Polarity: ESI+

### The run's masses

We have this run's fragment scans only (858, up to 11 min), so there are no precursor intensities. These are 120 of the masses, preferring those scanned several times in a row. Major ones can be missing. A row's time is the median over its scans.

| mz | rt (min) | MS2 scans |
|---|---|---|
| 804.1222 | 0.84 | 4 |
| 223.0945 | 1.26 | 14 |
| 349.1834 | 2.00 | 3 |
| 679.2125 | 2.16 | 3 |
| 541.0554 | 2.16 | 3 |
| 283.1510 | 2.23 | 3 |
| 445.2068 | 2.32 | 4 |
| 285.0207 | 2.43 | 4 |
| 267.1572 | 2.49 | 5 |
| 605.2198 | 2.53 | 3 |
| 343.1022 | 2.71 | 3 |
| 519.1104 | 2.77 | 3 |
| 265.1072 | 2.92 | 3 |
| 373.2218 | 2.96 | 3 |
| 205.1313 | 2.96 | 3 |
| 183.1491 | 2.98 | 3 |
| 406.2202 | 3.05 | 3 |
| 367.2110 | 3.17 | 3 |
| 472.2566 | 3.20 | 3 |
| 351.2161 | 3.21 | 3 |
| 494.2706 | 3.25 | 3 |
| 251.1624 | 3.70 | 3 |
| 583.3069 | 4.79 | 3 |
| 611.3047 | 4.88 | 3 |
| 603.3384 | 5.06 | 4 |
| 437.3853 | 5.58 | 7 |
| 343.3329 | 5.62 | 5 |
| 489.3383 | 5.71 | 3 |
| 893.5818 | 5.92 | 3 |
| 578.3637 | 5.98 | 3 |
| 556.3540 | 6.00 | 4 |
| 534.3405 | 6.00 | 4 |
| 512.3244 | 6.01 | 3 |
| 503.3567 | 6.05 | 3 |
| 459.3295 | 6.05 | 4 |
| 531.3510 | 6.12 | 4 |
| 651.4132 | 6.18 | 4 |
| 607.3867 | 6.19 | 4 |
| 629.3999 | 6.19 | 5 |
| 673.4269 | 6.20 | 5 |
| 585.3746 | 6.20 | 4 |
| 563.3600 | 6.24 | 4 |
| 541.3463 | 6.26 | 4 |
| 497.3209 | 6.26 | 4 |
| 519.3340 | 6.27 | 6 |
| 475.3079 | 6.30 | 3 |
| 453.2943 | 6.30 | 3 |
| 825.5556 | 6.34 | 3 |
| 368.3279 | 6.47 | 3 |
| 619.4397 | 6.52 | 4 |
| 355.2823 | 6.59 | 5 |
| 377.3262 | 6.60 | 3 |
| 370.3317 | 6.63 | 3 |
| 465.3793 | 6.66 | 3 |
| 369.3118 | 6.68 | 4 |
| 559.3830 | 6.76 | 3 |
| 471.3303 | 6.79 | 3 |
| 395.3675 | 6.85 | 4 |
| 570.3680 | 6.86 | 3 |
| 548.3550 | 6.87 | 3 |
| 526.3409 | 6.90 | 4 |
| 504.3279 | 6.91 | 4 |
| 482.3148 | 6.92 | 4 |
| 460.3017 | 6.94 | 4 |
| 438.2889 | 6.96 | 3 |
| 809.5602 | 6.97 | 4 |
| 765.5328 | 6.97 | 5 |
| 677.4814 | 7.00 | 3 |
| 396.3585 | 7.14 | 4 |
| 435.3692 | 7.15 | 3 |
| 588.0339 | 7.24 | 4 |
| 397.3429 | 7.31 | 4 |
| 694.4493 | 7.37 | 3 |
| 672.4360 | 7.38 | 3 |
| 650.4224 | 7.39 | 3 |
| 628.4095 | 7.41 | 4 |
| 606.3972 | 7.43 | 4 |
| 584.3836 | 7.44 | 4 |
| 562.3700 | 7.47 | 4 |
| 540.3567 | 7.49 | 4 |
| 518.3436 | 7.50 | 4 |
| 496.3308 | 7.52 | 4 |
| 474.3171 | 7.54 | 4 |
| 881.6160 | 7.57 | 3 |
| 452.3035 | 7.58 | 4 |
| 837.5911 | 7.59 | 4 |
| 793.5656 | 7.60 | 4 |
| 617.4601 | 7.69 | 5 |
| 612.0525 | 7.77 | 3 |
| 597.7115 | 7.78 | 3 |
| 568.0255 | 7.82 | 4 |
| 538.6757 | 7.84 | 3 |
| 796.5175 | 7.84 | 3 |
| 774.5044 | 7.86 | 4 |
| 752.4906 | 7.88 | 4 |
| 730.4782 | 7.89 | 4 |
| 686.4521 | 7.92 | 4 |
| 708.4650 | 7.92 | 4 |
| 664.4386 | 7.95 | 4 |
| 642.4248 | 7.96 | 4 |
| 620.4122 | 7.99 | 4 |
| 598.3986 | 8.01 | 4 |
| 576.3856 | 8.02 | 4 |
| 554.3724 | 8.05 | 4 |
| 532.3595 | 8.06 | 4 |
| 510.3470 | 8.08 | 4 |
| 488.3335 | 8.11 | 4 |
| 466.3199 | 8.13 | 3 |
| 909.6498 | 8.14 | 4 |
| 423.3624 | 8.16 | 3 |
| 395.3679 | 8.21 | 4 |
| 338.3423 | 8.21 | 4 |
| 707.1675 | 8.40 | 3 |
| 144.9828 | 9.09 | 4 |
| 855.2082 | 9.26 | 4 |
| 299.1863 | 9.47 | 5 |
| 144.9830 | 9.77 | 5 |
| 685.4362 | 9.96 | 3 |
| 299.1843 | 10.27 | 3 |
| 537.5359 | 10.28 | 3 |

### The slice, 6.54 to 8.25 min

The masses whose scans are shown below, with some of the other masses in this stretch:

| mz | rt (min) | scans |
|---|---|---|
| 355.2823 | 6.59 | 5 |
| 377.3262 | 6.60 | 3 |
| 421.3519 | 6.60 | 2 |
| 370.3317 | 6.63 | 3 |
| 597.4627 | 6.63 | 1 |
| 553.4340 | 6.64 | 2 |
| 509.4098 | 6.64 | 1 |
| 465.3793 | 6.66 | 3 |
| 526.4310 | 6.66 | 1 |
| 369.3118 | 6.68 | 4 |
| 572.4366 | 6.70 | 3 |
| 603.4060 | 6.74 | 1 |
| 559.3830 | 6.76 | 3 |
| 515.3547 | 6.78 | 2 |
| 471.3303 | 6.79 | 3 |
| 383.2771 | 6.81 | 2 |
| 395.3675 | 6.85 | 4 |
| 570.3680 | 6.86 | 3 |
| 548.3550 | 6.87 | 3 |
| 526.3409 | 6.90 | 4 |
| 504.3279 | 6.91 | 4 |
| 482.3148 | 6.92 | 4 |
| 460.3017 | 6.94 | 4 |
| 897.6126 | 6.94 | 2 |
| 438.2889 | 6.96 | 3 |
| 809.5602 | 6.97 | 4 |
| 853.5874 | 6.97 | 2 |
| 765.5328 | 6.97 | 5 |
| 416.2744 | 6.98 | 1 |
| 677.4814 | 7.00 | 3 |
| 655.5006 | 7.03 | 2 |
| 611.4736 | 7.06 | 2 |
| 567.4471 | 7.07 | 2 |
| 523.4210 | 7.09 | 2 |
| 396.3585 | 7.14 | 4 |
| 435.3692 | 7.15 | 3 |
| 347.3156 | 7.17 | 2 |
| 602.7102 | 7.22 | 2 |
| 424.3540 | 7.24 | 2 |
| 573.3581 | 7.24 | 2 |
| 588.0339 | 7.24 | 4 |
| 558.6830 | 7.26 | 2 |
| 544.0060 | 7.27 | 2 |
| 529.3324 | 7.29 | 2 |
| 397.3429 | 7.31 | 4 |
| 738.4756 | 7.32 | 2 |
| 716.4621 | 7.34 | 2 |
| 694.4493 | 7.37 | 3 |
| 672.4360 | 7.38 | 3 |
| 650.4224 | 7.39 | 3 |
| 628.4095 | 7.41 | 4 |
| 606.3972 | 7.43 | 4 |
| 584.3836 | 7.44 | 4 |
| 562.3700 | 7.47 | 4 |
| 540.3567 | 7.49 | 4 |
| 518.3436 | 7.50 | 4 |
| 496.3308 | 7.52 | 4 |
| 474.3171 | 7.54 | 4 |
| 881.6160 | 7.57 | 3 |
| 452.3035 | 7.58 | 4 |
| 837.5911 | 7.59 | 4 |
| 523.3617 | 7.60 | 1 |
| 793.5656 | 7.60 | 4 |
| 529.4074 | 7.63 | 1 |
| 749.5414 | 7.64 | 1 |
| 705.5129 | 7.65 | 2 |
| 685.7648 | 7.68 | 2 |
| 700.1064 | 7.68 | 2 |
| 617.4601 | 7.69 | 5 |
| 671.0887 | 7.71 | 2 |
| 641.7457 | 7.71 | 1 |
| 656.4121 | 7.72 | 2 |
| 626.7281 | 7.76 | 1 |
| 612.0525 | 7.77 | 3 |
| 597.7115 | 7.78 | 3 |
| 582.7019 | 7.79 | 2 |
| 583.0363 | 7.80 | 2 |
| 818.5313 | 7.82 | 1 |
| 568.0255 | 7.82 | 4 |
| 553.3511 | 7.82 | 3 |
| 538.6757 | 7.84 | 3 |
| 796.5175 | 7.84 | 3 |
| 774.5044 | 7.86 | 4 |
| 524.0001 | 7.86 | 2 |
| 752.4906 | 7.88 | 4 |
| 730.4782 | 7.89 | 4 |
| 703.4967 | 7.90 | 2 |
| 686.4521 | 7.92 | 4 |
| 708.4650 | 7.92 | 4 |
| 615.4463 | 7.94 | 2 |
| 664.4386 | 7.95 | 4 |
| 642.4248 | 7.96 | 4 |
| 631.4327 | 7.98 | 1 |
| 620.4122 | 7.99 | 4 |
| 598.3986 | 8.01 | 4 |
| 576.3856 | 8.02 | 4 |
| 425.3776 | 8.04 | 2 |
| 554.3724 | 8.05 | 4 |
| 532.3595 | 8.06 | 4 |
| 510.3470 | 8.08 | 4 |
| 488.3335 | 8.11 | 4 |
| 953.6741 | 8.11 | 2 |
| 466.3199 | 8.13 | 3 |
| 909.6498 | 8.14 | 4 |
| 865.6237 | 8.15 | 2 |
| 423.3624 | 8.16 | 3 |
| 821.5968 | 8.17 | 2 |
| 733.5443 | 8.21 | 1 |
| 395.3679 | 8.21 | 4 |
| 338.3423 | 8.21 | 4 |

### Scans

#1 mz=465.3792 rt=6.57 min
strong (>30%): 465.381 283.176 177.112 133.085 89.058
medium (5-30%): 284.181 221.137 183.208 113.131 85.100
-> Tentative composition C25H53O7+. This scan alone may not settle the call.

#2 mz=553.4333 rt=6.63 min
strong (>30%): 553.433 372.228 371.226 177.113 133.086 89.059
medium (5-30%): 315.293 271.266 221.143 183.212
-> By mass alone: 133.086 C6H13O3+, 89.059 C4H9O2+. No formula scored well. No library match.

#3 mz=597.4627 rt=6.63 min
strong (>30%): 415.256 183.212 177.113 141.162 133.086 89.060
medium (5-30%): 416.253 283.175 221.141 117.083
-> By mass alone: 133.086 C6H13O3+, 89.060 C4H9O2+. No formula scored well. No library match.

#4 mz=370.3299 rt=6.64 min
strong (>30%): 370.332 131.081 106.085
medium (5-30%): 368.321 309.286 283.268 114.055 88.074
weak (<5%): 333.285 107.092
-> Ion formula C22H44NO3+; adduct and structure open. This scan alone may not settle the call.

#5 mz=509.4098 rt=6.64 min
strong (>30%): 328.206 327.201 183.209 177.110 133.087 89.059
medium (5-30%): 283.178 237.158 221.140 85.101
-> By mass alone: 89.059 C4H9O2+, 85.101 C6H13+. No formula scored well. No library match.

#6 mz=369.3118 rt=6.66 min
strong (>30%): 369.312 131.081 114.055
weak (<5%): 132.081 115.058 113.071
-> Ion C21H41N2O3+, likely [M+H]+ of C21H40N2O3; structure open. (p = 0.78).
Structure candidates for C21H40N2O3 [M+H]+, most likely first: CCCCCCCCCCCCCCCC(=O)NCCN1CCOC1=O (in silico), p=0.19 | something else, p=0.81
Fragment ions: 369.312 precursor | 132.081 C9H10N+ | 131.081 C5H11N2O2+ | 114.055 C5H8NO2+

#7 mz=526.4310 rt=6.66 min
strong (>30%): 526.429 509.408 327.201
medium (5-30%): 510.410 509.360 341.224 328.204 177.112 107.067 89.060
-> Ion formula C27H60NO8+; adduct and structure open. This scan alone may not settle the call.

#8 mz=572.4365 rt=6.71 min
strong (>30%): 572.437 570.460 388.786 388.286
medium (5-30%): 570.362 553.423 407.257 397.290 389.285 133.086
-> By mass alone: 133.086 C6H13O3+. No formula scored well. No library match.

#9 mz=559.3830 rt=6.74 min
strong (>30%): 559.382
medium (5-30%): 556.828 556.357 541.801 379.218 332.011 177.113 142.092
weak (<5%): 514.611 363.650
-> Tentative composition C28H56NaO9+. This scan alone may not settle the call.

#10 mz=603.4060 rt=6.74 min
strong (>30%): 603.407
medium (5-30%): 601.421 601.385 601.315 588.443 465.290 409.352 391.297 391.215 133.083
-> Ion formula C30H60NaO10+; adduct and structure open. This ion alone may not settle the call.

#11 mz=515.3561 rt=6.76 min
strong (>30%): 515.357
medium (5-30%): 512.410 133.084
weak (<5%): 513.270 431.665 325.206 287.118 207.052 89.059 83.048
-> Tentative composition C26H52NaO8+. This scan alone may not settle the call.

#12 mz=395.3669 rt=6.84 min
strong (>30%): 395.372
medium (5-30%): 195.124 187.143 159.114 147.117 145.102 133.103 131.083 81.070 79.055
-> By mass alone: 147.117 C11H15+, 145.102 C11H13+, 81.070 C6H9+, 79.055 C6H7+. No formula scored well. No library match.

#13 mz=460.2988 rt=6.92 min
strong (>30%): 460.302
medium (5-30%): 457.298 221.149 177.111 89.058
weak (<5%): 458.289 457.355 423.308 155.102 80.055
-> No formula scored well. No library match.

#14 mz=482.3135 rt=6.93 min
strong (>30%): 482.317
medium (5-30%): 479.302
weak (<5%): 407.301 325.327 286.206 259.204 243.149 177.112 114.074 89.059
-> By mass alone: 89.059 C4H9O2+. No formula scored well. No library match.

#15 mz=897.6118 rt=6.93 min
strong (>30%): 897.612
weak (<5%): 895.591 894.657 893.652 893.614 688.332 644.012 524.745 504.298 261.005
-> Tentative composition C44H90NaO16+. This ion alone may not settle the call.

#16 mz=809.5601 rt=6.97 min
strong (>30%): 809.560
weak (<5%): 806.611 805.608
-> Tentative composition C40H82NaO14+. This ion alone may not settle the call.

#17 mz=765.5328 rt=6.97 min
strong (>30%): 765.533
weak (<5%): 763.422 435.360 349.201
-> Tentative composition C38H78NaO13+. This ion alone may not settle the call.

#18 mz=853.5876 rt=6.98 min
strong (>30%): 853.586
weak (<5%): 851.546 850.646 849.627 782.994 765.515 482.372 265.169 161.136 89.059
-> Tentative composition C42H86NaO15+. This ion alone may not settle the call.

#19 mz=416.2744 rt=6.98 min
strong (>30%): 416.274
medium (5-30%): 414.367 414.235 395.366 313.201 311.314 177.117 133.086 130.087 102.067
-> By mass alone: 133.086 C6H13O3+, 130.087 C6H12NO2+. No formula scored well. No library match.

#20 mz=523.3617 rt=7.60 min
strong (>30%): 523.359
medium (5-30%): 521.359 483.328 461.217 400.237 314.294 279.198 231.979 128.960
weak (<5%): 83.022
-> Tentative composition C28H52NaO7+. This scan alone may not settle the call.

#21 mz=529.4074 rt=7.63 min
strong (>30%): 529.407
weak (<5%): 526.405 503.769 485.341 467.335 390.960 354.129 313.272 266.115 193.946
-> Tentative composition C28H58NaO7+. This ion alone may not settle the call.

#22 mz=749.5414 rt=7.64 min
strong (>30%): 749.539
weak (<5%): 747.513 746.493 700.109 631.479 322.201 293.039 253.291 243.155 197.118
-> Tentative composition C38H78NaO12+. This ion alone may not settle the call.

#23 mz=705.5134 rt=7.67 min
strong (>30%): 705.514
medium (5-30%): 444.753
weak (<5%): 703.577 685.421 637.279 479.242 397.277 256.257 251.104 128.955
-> Tentative composition C36H74NaO11+. This ion alone may not settle the call.

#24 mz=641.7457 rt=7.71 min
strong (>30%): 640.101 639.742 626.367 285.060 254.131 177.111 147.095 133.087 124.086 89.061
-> By mass alone: 124.086 C6H10N3+. No formula scored well. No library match.

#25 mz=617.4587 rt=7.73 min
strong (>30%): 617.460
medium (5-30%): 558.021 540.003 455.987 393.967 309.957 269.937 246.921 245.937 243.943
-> Tentative composition C32H66NaO9+. This ion alone may not settle the call.

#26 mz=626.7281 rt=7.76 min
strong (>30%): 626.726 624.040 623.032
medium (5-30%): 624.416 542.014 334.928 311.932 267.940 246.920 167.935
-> No formula scored well. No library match.

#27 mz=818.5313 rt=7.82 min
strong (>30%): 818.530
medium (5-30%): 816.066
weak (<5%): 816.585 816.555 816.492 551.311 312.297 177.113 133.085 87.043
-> Tentative composition C46H77NO9P+. This scan alone may not settle the call.

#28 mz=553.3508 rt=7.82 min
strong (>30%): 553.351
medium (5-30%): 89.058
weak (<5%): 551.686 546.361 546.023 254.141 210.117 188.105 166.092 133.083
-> Tentative composition C32H50NaO6+. This scan alone may not settle the call.

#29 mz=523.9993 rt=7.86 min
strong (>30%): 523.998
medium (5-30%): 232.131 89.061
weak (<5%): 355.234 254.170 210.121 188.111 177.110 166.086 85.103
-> No formula scored well. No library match.

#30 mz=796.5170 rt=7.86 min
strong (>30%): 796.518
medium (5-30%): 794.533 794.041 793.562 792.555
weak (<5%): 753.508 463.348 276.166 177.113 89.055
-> Neutral losses: HNCO to 753.508. No formula scored well. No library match.

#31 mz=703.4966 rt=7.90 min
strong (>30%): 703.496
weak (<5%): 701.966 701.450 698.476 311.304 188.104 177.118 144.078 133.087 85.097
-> Tentative composition C36H72NaO11+. This scan alone may not settle the call.

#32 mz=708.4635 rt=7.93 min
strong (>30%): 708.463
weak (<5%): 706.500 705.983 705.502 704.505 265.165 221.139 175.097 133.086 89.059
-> By mass alone: 133.086 C6H13O3+, 89.059 C4H9O2+. No formula scored well. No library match.

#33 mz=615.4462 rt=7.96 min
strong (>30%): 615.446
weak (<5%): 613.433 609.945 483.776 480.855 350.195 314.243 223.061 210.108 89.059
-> Tentative composition C32H64NaO9+. This ion alone may not settle the call.

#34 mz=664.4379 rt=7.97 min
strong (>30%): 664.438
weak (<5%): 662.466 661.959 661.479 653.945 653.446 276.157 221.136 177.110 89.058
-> No formula scored well. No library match.

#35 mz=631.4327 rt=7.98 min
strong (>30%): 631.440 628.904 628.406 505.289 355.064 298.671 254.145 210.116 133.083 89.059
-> By mass alone: 89.059 C4H9O2+. No formula scored well. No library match.

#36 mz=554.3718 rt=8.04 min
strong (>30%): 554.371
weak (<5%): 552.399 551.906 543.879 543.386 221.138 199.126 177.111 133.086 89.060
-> By mass alone: 133.086 C6H13O3+, 89.060 C4H9O2+. No formula scored well. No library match.

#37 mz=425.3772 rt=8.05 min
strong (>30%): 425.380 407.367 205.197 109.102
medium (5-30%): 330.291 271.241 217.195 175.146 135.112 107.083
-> Neutral losses: H2O to 407.367. By mass alone: 109.102 C8H13+. No formula scored well. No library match.

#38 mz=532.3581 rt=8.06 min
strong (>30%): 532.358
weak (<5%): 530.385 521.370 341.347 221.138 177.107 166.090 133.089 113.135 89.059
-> By mass alone: 89.059 C4H9O2+. No formula scored well. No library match.

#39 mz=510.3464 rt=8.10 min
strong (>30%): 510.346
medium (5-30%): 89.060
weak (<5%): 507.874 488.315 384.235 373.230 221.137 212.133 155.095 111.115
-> Tentative composition C25H54NO5P2+. This scan alone may not settle the call.

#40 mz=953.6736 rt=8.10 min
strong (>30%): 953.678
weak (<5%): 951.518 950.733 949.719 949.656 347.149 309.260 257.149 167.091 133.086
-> Tentative composition C48H98NaO16+. This ion alone may not settle the call.

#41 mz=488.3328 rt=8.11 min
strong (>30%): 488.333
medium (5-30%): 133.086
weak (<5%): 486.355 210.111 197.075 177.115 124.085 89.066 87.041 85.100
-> By mass alone: 133.086 C6H13O3+. No formula scored well. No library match.

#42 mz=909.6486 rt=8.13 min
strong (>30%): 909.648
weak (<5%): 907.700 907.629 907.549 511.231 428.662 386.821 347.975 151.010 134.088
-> Tentative composition C46H94NaO15+. This ion alone may not settle the call.

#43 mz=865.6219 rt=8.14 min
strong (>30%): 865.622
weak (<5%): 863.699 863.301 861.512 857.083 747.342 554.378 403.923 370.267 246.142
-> Tentative composition C44H90NaO14+. This ion alone may not settle the call.

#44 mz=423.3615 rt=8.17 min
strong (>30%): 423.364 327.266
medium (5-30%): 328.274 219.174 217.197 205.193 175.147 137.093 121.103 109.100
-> No formula scored well. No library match.

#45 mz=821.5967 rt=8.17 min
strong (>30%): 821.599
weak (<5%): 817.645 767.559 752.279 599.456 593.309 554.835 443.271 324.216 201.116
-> Tentative composition C42H86NaO13+. This ion alone may not settle the call.

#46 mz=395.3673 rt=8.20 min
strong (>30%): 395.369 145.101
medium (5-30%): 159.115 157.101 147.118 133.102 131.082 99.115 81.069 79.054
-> By mass alone: 157.101 C12H13+, 145.101 C11H13+, 79.054 C6H7+. No formula scored well. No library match.

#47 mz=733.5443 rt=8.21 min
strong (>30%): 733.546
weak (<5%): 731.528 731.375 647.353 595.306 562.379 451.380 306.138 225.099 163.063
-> Tentative composition C38H78NaO11+. This ion alone may not settle the call.

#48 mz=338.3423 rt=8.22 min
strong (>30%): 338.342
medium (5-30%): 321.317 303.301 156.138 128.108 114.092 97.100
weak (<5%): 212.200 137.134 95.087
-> Ion formula C22H44NO+; adduct and structure open.

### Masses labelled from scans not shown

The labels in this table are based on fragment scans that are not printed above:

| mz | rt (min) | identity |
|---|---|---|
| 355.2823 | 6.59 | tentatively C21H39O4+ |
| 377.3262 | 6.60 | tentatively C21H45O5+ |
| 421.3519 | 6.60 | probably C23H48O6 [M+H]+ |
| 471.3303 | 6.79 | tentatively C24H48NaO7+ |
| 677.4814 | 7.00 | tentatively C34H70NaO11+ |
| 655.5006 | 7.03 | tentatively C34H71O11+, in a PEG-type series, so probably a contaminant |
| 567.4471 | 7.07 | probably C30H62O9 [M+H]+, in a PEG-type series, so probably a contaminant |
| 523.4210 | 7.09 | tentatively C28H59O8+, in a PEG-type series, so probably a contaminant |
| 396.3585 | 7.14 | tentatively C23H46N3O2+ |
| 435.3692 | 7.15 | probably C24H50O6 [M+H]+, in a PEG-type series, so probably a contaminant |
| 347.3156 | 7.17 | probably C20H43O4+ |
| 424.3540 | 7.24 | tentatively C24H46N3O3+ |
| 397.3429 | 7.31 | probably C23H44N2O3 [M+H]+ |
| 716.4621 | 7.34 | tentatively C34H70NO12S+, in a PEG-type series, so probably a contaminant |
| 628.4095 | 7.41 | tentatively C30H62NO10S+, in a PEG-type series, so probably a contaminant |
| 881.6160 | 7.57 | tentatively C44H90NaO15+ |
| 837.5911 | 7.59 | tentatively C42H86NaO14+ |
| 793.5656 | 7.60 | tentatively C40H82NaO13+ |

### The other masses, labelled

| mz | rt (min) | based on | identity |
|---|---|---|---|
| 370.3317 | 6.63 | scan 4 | probably C22H44NO3+ |
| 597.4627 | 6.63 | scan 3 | no label |
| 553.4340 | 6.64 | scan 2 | no label |
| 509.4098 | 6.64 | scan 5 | no label |
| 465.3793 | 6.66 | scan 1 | tentatively C25H53O7+ |
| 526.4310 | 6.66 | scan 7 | probably C27H60NO8+ |
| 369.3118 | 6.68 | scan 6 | probably C21H40N2O3 [M+H]+ |
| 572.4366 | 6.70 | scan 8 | no label |
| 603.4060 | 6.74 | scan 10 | probably C30H60NaO10+ |
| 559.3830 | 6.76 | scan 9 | tentatively C28H56NaO9+ |
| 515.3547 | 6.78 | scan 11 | tentatively C26H52NaO8+ |
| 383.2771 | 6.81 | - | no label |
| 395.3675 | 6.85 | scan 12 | no label |
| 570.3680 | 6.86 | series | likely an ethoxylated polymer, in a series with steps of C2H4O |
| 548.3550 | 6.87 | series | likely an ethoxylated polymer, in a series with steps of C2H4O |
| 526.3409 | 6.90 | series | likely an ethoxylated polymer, in a series with steps of C2H4O |
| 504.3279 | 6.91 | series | likely an ethoxylated polymer, in a series with steps of C2H4O |
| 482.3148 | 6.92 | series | likely an ethoxylated polymer, in a series with steps of C2H4O |
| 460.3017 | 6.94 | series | likely an ethoxylated polymer, in a series with steps of C2H4O |
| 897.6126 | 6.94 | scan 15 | tentatively C44H90NaO16+ |
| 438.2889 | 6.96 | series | likely an ethoxylated polymer, in a series with steps of C2H4O |
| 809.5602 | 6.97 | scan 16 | tentatively C40H82NaO14+ |
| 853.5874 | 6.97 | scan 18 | tentatively C42H86NaO15+ |
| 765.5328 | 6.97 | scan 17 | tentatively C38H78NaO13+ |
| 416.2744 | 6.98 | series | likely an ethoxylated polymer, in a series with steps of C2H4O |
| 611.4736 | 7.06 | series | likely an ethoxylated polymer, in a series with steps of C2H4O |
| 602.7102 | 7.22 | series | likely an ethoxylated polymer, in a series with steps of C2H4O |
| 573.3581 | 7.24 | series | likely an ethoxylated polymer, in a series with steps of C2H4O |
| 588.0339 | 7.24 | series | likely an ethoxylated polymer, in a series with steps of C2H4O |
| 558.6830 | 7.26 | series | likely an ethoxylated polymer, in a series with steps of C2H4O |
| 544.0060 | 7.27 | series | likely an ethoxylated polymer, in a series with steps of C2H4O |
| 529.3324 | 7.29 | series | likely an ethoxylated polymer, in a series with steps of C2H4O |
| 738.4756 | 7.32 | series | likely an ethoxylated polymer, in a series with steps of C2H4O |
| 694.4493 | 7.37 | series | likely an ethoxylated polymer, in a series with steps of C2H4O |
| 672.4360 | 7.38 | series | likely an ethoxylated polymer, in a series with steps of C2H4O |
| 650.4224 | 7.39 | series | likely an ethoxylated polymer, in a series with steps of C2H4O |
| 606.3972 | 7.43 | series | likely an ethoxylated polymer, in a series with steps of C2H4O |
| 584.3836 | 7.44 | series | likely an ethoxylated polymer, in a series with steps of C2H4O |
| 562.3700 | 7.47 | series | likely an ethoxylated polymer, in a series with steps of C2H4O |
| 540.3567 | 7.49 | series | likely an ethoxylated polymer, in a series with steps of C2H4O |
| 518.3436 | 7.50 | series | likely an ethoxylated polymer, in a series with steps of C2H4O |
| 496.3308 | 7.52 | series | likely an ethoxylated polymer, in a series with steps of C2H4O |
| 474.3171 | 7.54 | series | likely an ethoxylated polymer, in a series with steps of C2H4O |
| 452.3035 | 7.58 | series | likely an ethoxylated polymer, in a series with steps of C2H4O |
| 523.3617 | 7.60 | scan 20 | tentatively C28H52NaO7+ |
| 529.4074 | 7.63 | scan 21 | tentatively C28H58NaO7+ |
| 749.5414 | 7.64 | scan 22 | tentatively C38H78NaO12+ |
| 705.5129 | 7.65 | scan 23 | tentatively C36H74NaO11+ |
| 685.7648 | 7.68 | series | likely an ethoxylated polymer, in a series with steps of C2H4O |
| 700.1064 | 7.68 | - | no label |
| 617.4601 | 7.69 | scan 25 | tentatively C32H66NaO9+ |
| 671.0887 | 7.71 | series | likely an ethoxylated polymer, in a series with steps of C2H4O |
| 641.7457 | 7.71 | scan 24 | no label |
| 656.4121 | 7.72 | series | likely an ethoxylated polymer, in a series with steps of C2H4O |
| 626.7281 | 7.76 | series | likely an ethoxylated polymer, in a series with steps of C2H4O |
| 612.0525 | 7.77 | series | likely an ethoxylated polymer, in a series with steps of C2H4O |
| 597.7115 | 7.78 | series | likely an ethoxylated polymer, in a series with steps of C2H4O |
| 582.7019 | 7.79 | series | likely an ethoxylated polymer, in a series with steps of C2H4O |
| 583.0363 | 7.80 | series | likely an ethoxylated polymer, in a series with steps of C2H4O |
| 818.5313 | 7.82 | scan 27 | tentatively C46H77NO9P+, in a PEG-type series, so probably a contaminant |
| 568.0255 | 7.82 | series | likely an ethoxylated polymer, in a series with steps of C2H4O |
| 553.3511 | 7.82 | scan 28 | tentatively C32H50NaO6+, in a PEG-type series, so probably a contaminant |
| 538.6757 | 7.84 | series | likely an ethoxylated polymer, in a series with steps of C2H4O |
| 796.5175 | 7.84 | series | likely an ethoxylated polymer, in a series with steps of C2H4O |
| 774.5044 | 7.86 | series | likely an ethoxylated polymer, in a series with steps of C2H4O |
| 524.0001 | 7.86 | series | likely an ethoxylated polymer, in a series with steps of C2H4O |
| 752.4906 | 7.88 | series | likely an ethoxylated polymer, in a series with steps of C2H4O |
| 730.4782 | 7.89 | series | likely an ethoxylated polymer, in a series with steps of C2H4O |
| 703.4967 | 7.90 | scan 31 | tentatively C36H72NaO11+ |
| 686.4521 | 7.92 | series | likely an ethoxylated polymer, in a series with steps of C2H4O |
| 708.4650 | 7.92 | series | likely an ethoxylated polymer, in a series with steps of C2H4O |
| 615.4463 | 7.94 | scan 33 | tentatively C32H64NaO9+ |
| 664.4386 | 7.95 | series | likely an ethoxylated polymer, in a series with steps of C2H4O |
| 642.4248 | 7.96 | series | likely an ethoxylated polymer, in a series with steps of C2H4O |
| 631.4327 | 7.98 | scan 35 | no label |
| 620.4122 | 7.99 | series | likely an ethoxylated polymer, in a series with steps of C2H4O |
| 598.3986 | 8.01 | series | likely an ethoxylated polymer, in a series with steps of C2H4O |
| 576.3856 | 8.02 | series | likely an ethoxylated polymer, in a series with steps of C2H4O |
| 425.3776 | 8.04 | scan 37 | no label |
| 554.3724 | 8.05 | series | likely an ethoxylated polymer, in a series with steps of C2H4O |
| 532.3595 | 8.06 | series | likely an ethoxylated polymer, in a series with steps of C2H4O |
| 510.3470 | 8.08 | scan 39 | tentatively C25H54NO5P2+, in a PEG-type series, so probably a contaminant |
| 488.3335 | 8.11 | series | likely an ethoxylated polymer, in a series with steps of C2H4O |
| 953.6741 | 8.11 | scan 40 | tentatively C48H98NaO16+ |
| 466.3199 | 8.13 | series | likely an ethoxylated polymer, in a series with steps of C2H4O |
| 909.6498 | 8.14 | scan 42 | tentatively C46H94NaO15+ |
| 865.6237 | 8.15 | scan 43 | tentatively C44H90NaO14+ |
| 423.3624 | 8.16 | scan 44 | no label |
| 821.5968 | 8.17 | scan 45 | tentatively C42H86NaO13+ |
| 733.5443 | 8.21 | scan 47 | tentatively C38H78NaO11+ |
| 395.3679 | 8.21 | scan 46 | no label |
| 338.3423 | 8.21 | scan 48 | probably C22H44NO+ |